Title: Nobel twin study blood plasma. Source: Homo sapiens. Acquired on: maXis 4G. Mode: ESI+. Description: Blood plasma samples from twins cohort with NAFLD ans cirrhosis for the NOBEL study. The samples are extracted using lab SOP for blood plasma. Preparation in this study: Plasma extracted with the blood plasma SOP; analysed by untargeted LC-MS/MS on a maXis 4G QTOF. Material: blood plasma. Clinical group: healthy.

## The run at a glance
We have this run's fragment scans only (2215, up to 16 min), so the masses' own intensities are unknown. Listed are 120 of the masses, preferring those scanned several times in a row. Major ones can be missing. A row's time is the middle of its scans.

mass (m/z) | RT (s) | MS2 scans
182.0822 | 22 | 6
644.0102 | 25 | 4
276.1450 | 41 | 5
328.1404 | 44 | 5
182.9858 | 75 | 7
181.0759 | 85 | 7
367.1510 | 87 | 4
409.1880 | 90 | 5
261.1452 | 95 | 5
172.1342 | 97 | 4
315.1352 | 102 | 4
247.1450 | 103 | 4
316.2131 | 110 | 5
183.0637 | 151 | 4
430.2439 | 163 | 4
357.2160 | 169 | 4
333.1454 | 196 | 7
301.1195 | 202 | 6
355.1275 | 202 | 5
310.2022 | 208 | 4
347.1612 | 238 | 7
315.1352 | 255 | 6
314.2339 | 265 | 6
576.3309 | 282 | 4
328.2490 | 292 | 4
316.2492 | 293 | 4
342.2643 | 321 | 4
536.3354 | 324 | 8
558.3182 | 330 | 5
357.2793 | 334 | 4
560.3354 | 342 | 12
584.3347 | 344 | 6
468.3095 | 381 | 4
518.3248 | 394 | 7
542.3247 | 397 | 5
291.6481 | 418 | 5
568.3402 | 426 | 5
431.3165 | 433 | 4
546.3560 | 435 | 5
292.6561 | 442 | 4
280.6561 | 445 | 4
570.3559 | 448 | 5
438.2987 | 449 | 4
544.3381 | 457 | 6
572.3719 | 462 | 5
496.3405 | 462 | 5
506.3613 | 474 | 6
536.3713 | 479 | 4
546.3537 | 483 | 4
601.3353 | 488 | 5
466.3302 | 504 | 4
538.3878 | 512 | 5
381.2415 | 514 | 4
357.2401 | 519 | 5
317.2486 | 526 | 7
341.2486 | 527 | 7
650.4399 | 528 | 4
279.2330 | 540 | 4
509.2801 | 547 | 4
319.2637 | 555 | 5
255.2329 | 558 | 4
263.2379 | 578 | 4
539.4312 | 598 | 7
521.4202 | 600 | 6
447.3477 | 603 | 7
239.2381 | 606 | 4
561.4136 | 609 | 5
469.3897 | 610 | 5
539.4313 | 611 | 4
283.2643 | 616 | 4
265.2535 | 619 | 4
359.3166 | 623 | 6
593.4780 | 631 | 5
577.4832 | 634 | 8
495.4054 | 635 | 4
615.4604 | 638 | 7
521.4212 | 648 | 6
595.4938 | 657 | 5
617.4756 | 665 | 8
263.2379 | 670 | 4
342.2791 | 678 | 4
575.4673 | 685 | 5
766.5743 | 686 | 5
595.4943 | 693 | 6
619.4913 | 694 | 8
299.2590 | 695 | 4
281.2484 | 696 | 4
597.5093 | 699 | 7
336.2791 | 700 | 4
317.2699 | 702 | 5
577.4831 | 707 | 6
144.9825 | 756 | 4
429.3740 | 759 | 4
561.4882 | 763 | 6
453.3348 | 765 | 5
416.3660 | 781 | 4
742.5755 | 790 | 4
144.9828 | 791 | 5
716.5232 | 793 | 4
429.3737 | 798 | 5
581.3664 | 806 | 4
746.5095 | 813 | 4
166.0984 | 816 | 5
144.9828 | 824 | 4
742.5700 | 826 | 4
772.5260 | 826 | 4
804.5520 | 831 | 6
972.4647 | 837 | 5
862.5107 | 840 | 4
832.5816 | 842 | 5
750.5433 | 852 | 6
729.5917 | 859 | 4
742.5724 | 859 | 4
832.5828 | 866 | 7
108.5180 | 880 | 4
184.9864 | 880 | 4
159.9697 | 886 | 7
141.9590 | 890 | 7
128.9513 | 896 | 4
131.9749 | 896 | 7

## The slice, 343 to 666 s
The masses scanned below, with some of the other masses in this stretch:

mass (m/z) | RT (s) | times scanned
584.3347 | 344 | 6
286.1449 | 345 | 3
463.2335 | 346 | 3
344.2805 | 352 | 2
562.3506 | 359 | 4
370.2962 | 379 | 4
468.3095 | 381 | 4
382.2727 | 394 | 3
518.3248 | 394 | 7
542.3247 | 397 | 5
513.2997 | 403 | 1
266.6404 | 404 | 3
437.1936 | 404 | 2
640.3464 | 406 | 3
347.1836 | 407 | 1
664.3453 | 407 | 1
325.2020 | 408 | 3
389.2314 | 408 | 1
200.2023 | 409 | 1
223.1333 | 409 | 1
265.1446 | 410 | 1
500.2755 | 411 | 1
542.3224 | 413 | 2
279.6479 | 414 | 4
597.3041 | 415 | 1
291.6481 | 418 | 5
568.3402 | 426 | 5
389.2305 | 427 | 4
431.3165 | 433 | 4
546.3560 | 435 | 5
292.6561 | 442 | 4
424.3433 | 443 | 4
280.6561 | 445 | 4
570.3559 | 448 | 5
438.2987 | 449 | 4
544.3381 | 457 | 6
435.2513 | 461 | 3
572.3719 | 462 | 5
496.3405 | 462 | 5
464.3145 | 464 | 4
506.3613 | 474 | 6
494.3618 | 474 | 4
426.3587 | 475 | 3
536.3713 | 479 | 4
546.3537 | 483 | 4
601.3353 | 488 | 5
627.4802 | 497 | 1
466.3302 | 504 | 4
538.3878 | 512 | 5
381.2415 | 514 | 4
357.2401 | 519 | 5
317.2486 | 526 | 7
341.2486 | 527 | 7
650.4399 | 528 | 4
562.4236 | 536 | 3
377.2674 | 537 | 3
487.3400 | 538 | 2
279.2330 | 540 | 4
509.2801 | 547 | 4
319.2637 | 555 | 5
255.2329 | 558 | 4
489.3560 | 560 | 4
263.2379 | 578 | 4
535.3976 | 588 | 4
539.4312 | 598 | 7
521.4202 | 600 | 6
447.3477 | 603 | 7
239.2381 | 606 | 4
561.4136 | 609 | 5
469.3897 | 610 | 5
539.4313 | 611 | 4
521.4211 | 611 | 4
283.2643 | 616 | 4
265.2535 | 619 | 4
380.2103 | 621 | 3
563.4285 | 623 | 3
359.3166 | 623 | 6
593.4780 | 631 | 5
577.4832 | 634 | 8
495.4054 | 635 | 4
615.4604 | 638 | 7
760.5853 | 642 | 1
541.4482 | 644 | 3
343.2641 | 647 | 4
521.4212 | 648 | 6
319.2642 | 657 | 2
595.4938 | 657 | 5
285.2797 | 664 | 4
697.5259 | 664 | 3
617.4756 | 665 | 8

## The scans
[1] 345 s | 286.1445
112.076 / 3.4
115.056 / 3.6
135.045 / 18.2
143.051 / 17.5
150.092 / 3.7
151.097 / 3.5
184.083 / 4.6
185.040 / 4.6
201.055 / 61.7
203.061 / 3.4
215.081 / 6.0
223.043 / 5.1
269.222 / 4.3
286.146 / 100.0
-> Composition C17H20NO3+; not identified further. (p = 1.00).
Peaks: 286.146 C17H20NO3+ (precursor); 201.055 C12H9O3+ loss of C5H11N; 150.092 C9H12NO+; 135.045 C8H7O2+; 112.076 C6H10NO+

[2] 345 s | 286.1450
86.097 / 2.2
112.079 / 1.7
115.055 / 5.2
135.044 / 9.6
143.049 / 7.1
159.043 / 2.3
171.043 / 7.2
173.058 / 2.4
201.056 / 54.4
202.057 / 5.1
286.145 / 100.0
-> Piperine, C17H19NO3, [M+H]+, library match (level 2). SMILES O=C(C=CC=Cc1ccc2c(c1)OCO2)N1CCCCC1.
Peaks: 286.145 C17H20NO3+ (precursor); 201.056 C12H9O3+ loss of C5H11N; 143.049 C10H7O+; 135.044 C8H7O2+; 115.055 C9H7+; 86.097 C5H12N+

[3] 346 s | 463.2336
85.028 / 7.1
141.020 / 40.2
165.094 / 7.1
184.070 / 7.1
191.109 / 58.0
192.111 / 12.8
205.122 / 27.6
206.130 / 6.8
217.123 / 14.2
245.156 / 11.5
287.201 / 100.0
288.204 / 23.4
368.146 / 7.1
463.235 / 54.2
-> Composition C25H35O8+; not identified further. (p = 0.98).
Peaks: 463.235 C25H35O8+ (precursor); 287.201 C19H27O2+; 245.156 C16H21O2+; 217.123 C14H17O2+; 205.122 C13H17O2+; 85.028 C4H5O2+

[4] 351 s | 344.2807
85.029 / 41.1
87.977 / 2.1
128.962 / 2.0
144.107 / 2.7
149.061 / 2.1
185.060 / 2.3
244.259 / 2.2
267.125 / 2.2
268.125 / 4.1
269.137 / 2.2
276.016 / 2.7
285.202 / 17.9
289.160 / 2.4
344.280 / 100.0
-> Composition C19H38NO4+; not identified further. (p = 1.00).
Peaks: 344.280 C19H38NO4+ (precursor); 149.061 C9H9O2+; 85.029 C4H5O2+

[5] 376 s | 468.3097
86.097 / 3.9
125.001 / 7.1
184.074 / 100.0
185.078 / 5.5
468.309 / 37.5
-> Composition C22H47NO7P+; not identified further. (p = 1.00).
Peaks: 468.309 C22H47NO7P+ (precursor); 184.074 C5H15NO4P+; 125.001 C2H6O4P+

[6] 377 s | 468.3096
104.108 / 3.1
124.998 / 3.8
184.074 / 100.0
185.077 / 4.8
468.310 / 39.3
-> Fragments are those of a lysophosphatidylcholine. Mass fits LPC 14:0, C22H46NO7P, as [M+H]+.
Peaks: 468.310 C22H47NO7P+ (precursor); 184.074 C5H15NO4P+

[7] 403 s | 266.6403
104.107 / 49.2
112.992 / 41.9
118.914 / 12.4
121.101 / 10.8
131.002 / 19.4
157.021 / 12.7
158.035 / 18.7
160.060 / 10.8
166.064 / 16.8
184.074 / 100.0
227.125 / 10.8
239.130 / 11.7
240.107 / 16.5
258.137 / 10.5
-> No confident match or formula.

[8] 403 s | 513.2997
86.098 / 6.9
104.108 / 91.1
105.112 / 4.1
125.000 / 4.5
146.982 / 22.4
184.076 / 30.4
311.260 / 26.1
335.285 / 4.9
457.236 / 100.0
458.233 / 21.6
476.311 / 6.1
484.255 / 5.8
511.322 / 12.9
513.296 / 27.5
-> Mass differences fit C4H8 to 457.236. Small ions: 104.108 C5H14NO+. Often a marker: 104.108 (choline); isomers are possible.

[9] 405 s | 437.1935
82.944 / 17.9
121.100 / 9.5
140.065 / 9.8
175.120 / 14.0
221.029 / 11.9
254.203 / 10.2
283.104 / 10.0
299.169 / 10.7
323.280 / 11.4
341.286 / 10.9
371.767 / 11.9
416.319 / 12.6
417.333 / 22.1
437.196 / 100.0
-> Ion formula probably C24H30NaO6+. This scan alone may not settle the call. Much of the strong signal is not assigned to this ion.

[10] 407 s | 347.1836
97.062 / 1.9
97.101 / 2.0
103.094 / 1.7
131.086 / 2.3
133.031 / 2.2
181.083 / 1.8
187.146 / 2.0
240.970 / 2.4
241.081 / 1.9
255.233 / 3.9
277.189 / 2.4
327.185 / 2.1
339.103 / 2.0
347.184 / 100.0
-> Ion formula probably C18H28NaO5+. This ion alone may not settle the call.

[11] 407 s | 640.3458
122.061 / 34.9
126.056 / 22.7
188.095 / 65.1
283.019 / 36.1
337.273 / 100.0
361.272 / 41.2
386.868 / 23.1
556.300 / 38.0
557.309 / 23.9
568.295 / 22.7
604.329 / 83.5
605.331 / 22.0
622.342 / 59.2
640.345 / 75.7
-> C29H55NO12P+; most likely C29H54NO12P as [M+H]+. No structure assigned. This scan alone may not settle the call. (p = 0.72).
Possible structures for C29H54NO12P [M+H]+ (probability): Hexosyl LPE 18:2, CCCCCC=CCC=CCCCCCCCC(=O)OC(CO)COP(=O)(O)OCCNC1OC(CO)C(O)C(O)C1O, p=16%; CCCCCC=CCC=CCCCCCCCC(=O)OC(CO)COP(=O)(O)OCCNCC1(O)OCC(O)C(O)C1O, p=15%; CCCCCC=CCC=CCCCCCCCC(=O)OCC(O)COP(=O)(O)OCCNCC1(O)OCC(O)C(O)C1O, p=11%; none of these, p=58%
Peaks: 640.345 C29H55NO12P+ (precursor); 604.329 C29H51NO10P+ loss of 2 H2O; 557.309 C25H50O11P+ loss of C4H5NO; 361.272 C23H37O3+; 126.056 C6H8NO2+; 122.061 C7H8NO+

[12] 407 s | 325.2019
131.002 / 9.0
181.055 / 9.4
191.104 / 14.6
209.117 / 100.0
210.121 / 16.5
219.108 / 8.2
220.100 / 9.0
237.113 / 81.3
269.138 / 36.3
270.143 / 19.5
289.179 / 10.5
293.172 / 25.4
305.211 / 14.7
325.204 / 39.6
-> Ion formula probably C18H29O5+. (p = 0.59).
Peaks: 325.204 C18H29O5+ (precursor); 269.138 C14H21O5+ loss of C4H8; 237.113 C13H17O4+ loss of C5H12O; 209.117 C12H17O3+

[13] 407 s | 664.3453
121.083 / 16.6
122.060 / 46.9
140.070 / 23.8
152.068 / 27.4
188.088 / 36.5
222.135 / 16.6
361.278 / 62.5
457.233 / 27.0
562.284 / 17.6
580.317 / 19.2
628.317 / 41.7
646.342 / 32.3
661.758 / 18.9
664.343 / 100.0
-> Ion formula probably C31H55NO12P+. This scan alone may not settle the call.

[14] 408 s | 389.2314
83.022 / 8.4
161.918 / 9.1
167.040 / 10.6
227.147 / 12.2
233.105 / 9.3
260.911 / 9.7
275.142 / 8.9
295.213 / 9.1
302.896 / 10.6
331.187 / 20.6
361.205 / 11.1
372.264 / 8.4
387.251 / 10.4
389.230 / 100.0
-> Ion formula probably C21H34NaO5+. This scan alone may not settle the call.

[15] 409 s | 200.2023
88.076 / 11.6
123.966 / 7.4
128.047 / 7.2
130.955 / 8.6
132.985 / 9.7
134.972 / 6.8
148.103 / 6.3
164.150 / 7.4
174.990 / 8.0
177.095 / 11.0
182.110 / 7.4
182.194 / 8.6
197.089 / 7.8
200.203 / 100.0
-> Ion formula probably C12H26NO+. This scan alone may not settle the call.

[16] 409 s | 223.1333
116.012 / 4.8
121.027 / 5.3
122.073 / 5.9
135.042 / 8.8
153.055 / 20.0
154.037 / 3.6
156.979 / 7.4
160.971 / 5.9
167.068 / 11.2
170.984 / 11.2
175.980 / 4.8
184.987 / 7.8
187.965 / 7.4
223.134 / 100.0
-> Ion formula probably C13H19O3+.

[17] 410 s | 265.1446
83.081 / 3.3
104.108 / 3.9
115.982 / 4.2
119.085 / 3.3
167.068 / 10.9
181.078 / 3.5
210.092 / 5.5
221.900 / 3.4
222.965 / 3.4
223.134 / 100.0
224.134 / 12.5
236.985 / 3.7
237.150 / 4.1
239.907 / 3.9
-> C15H21O4+; most likely C15H20O4 as [M+H]+. No structure assigned. This scan alone may not settle the call. (p = 0.85).
Peaks: 237.150 C14H21O3+ loss of CO; 223.134 C13H19O3+ loss of C2H2O

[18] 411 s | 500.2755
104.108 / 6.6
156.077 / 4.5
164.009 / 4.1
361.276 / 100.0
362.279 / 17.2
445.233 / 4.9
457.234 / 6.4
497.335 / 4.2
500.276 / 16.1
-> C23H44NNaO7P+; most likely C23H44NO7P as [M+Na]+. No structure assigned. This scan alone may not settle the call. (p = 0.72).
Peaks: 500.276 C23H44NNaO7P+ (precursor); 457.234 C21H39NaO7P+ loss of C2H5N; 445.233 C20H39NaO7P+ loss of C3H5N; 164.009 C2H8NNaO4P+; 104.108 C5H14NO+

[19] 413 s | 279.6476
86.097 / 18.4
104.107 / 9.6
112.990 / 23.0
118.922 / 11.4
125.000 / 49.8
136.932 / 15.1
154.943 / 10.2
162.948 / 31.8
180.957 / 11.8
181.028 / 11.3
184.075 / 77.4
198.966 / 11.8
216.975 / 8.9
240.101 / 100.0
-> No confident match or formula.

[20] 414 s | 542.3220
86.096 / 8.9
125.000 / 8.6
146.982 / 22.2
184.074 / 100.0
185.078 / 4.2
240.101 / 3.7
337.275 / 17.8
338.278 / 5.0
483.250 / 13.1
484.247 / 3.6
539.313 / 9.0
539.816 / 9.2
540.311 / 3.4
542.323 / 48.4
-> Ion formula probably C26H50NNaO7P+. (p = 0.87). Likely class: Glycerophospholipids.
Peaks: 542.323 C26H50NNaO7P+ (precursor); 483.250 C23H41NaO7P+ loss of C3H9N; 146.982 C2H5NaO4P+; 86.096 C5H12N+

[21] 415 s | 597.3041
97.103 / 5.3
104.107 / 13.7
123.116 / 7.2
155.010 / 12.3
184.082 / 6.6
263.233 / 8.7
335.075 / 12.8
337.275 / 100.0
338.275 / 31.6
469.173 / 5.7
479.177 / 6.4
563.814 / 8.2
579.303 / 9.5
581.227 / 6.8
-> Likely the lipid LPI 18:2 (C27H49O12P, [M+H]+). (p = 0.75).
Peaks: 337.275 C21H37O3+; 335.075 C9H20O11P+; 123.116 C9H15+

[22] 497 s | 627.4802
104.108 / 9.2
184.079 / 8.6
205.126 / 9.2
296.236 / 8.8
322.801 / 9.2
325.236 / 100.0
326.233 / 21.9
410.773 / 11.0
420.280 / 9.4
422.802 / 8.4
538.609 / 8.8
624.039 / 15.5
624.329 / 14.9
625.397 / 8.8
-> Small ions: 104.108 C5H14NO+.

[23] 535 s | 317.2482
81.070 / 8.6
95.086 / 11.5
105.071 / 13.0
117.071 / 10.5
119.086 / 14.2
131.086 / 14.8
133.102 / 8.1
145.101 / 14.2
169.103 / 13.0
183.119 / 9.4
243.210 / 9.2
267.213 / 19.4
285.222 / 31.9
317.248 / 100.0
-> C21H33O2+; most likely C21H32O2 as [M+H]+. No structure assigned. (p = 0.75).
Peaks: 317.248 C21H33O2+ (precursor); 285.222 C20H29O+ loss of CH4O; 267.213 C20H27+; 243.210 C18H27+ loss of C3H6O2; 169.103 C13H13+; 145.101 C11H13+; 133.102 C10H13+; 131.086 C10H11+; 119.086 C9H11+; 117.071 C9H9+; 105.071 C8H9+; 95.086 C7H11+; 81.070 C6H9+

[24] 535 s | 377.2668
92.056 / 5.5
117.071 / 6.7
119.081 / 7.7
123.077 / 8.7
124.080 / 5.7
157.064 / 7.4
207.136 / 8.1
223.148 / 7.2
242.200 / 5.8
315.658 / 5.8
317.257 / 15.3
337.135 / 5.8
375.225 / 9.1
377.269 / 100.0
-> Ion formula probably C23H37O4+. This scan alone may not settle the call.

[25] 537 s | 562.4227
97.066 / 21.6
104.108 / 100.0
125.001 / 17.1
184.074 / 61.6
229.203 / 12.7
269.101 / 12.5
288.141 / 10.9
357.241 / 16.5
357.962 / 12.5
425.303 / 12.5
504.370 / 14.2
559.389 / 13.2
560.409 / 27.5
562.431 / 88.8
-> Small ions: 104.108 C5H14NO+. Often a marker: 104.108 (choline); isomers are possible.

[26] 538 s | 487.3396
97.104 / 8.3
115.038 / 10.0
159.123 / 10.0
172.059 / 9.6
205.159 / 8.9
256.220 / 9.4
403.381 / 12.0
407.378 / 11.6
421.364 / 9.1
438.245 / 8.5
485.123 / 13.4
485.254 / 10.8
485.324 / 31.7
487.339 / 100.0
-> Not annotated.

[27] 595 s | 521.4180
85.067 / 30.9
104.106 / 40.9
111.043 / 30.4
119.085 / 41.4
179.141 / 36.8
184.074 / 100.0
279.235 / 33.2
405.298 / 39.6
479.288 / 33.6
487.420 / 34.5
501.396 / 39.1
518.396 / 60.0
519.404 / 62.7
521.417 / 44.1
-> No confident match or formula.

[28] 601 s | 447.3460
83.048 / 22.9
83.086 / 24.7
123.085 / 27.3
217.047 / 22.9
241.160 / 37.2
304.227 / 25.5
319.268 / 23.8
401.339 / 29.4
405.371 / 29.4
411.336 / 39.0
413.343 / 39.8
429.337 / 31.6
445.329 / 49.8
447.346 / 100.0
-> Ion formula probably C28H47O4+. This scan alone may not settle the call.

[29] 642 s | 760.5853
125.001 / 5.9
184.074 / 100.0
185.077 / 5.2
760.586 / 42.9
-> [M+H]+ of PC 34:1, C42H82NO8P (rule-based lipid annotation).
Peaks: 760.586 C42H83NO8P+ (precursor); 184.074 C5H15NO4P+; 125.001 C2H6O4P+

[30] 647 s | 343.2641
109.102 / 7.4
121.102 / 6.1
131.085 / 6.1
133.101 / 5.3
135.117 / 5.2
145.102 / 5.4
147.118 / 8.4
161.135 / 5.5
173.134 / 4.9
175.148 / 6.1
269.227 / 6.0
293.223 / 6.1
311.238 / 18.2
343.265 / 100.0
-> Ion formula probably C23H35O2+. (p = 0.79).
Peaks: 343.265 C23H35O2+ (precursor); 311.238 C22H31O+ loss of CH4O; 269.227 C20H29+ loss of C3H6O2; 175.148 C13H19+; 173.134 C13H17+; 147.118 C11H15+; 145.102 C11H13+; 135.117 C10H15+; 133.101 C10H13+; 131.085 C10H11+; 121.102 C9H13+; 109.102 C8H13+

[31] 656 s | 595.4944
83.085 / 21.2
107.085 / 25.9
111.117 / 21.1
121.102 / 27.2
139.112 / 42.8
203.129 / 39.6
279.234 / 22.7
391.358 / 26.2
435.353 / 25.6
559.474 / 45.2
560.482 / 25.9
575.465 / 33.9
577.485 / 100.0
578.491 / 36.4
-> Ion formula probably C36H67O6+. (p = 0.89).
Peaks: 578.491 C36H66O5+•; 577.485 C36H65O5+ loss of H2O; 560.482 C36H64O4+•; 559.474 C36H63O4+ loss of 2 H2O; 391.358 C26H47O2+; 279.234 C18H31O2+; 203.129 C10H19O4+; 139.112 C9H15O+; 121.102 C9H13+; 111.117 C8H15+; 107.085 C8H11+; 83.085 C6H11+

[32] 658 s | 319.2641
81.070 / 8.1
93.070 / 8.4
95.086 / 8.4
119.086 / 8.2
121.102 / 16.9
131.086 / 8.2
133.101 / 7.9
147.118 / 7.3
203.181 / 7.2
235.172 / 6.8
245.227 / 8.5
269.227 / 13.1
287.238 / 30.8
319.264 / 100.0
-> C21H34O2, seen as [M+H]+: FA 20:4 methyl ester. Double-bond position and branching are not determined.
Peaks: 319.264 C21H35O2+ (precursor); 287.238 C20H31O+ loss of CH4O; 269.227 C20H29+; 245.227 C18H29+ loss of C3H6O2; 203.181 C15H23+; 133.101 C10H13+; 131.086 C10H11+; 121.102 C9H13+; 119.086 C9H11+; 95.086 C7H11+; 93.070 C7H9+

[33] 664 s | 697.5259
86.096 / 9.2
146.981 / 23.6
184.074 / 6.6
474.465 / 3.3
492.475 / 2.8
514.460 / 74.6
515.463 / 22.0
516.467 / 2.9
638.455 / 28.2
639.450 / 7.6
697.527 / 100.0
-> [M+Na]+ of SM 32:1;O2, C37H75N2O6P. (p = 0.96).
Peaks: 697.527 C37H75N2NaO6P+ (precursor); 639.450 C33H65N2NaO6P+ loss of C4H10; 638.455 C34H66NNaO6P+ loss of C3H9N; 474.465 C30H61NNaO+; 86.096 C5H12N+

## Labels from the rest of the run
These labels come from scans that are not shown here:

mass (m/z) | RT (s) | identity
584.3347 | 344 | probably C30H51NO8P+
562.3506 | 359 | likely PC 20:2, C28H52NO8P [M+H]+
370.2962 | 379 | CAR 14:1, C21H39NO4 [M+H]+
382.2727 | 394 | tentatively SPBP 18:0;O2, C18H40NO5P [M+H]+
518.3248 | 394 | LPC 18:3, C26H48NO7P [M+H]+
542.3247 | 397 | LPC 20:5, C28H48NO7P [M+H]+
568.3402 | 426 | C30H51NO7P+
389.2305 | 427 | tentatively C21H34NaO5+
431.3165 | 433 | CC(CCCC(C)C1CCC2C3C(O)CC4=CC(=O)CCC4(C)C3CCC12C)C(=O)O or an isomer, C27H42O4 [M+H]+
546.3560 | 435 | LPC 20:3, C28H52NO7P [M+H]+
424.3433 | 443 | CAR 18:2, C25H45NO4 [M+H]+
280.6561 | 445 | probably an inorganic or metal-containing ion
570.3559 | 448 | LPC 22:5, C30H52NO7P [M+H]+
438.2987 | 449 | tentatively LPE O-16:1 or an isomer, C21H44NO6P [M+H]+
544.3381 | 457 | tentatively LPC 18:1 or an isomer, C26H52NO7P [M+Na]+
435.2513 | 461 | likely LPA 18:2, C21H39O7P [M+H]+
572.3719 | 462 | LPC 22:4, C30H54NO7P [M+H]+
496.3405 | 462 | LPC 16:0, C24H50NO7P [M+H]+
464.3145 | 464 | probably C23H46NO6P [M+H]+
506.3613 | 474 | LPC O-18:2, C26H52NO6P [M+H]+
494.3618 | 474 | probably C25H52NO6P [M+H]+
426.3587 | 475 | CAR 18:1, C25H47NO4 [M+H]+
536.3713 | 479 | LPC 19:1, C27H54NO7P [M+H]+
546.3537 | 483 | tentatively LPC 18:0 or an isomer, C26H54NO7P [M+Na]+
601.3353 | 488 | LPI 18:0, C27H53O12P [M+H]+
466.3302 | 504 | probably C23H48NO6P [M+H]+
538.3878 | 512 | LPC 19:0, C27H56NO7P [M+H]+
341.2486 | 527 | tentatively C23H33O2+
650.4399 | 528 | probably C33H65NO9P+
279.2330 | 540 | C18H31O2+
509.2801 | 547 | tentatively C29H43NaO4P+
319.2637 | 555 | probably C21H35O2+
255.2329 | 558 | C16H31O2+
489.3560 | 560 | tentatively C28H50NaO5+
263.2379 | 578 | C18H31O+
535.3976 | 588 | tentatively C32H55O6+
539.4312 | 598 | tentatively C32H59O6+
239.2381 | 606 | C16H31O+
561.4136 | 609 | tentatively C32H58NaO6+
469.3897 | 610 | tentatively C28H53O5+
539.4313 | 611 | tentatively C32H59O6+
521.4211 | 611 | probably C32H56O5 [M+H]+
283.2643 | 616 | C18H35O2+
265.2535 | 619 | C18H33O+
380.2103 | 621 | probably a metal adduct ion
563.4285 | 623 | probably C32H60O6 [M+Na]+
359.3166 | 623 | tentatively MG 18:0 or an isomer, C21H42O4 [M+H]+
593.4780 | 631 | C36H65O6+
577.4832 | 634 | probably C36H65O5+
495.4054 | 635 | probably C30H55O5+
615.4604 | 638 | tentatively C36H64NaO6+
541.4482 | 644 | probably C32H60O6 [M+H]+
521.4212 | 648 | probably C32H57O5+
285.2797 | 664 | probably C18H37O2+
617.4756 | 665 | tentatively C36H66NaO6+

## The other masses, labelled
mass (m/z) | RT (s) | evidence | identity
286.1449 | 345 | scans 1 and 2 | putatively Piperine, C17H19NO3 [M+H]+
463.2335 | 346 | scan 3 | C25H35O8+
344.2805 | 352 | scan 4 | C19H38NO4+
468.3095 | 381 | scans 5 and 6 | LPC 14:0, C22H46NO7P [M+H]+
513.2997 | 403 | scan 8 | unknown
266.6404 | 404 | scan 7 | unknown
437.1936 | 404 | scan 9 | tentatively C24H30NaO6+ (the spectrum may be mixed)
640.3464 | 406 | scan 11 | probably C29H54NO12P [M+H]+
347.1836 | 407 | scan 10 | tentatively C18H28NaO5+
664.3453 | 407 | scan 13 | tentatively C31H55NO12P+
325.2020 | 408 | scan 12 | tentatively C18H29O5+
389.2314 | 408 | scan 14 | tentatively C21H34NaO5+
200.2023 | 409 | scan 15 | tentatively C12H26NO+
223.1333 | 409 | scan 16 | tentatively C13H19O3+
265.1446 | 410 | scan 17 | probably C15H20O4 [M+H]+
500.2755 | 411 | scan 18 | probably C23H44NO7P [M+Na]+
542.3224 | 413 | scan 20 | tentatively C26H50NNaO7P+
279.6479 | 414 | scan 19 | unknown
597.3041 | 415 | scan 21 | likely LPI 18:2, C27H49O12P [M+H]+
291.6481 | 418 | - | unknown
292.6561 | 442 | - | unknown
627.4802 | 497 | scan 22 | unknown
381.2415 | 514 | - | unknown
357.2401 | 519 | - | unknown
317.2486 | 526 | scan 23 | probably C21H32O2 [M+H]+
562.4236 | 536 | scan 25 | unknown
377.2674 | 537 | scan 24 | tentatively C23H37O4+
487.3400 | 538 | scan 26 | unknown
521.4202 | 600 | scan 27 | unknown
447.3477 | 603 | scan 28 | tentatively C28H47O4+
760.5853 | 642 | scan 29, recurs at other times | PC 34:1, C42H82NO8P [M+H]+ (perhaps background, or a peak's tail)
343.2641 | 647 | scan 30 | tentatively C23H35O2+
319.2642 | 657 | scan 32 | putatively FA 20:4 methyl ester, C21H34O2 [M+H]+
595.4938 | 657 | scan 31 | tentatively C36H67O6+
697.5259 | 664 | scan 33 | SM 32:1;O2, C37H75N2O6P [M+Na]+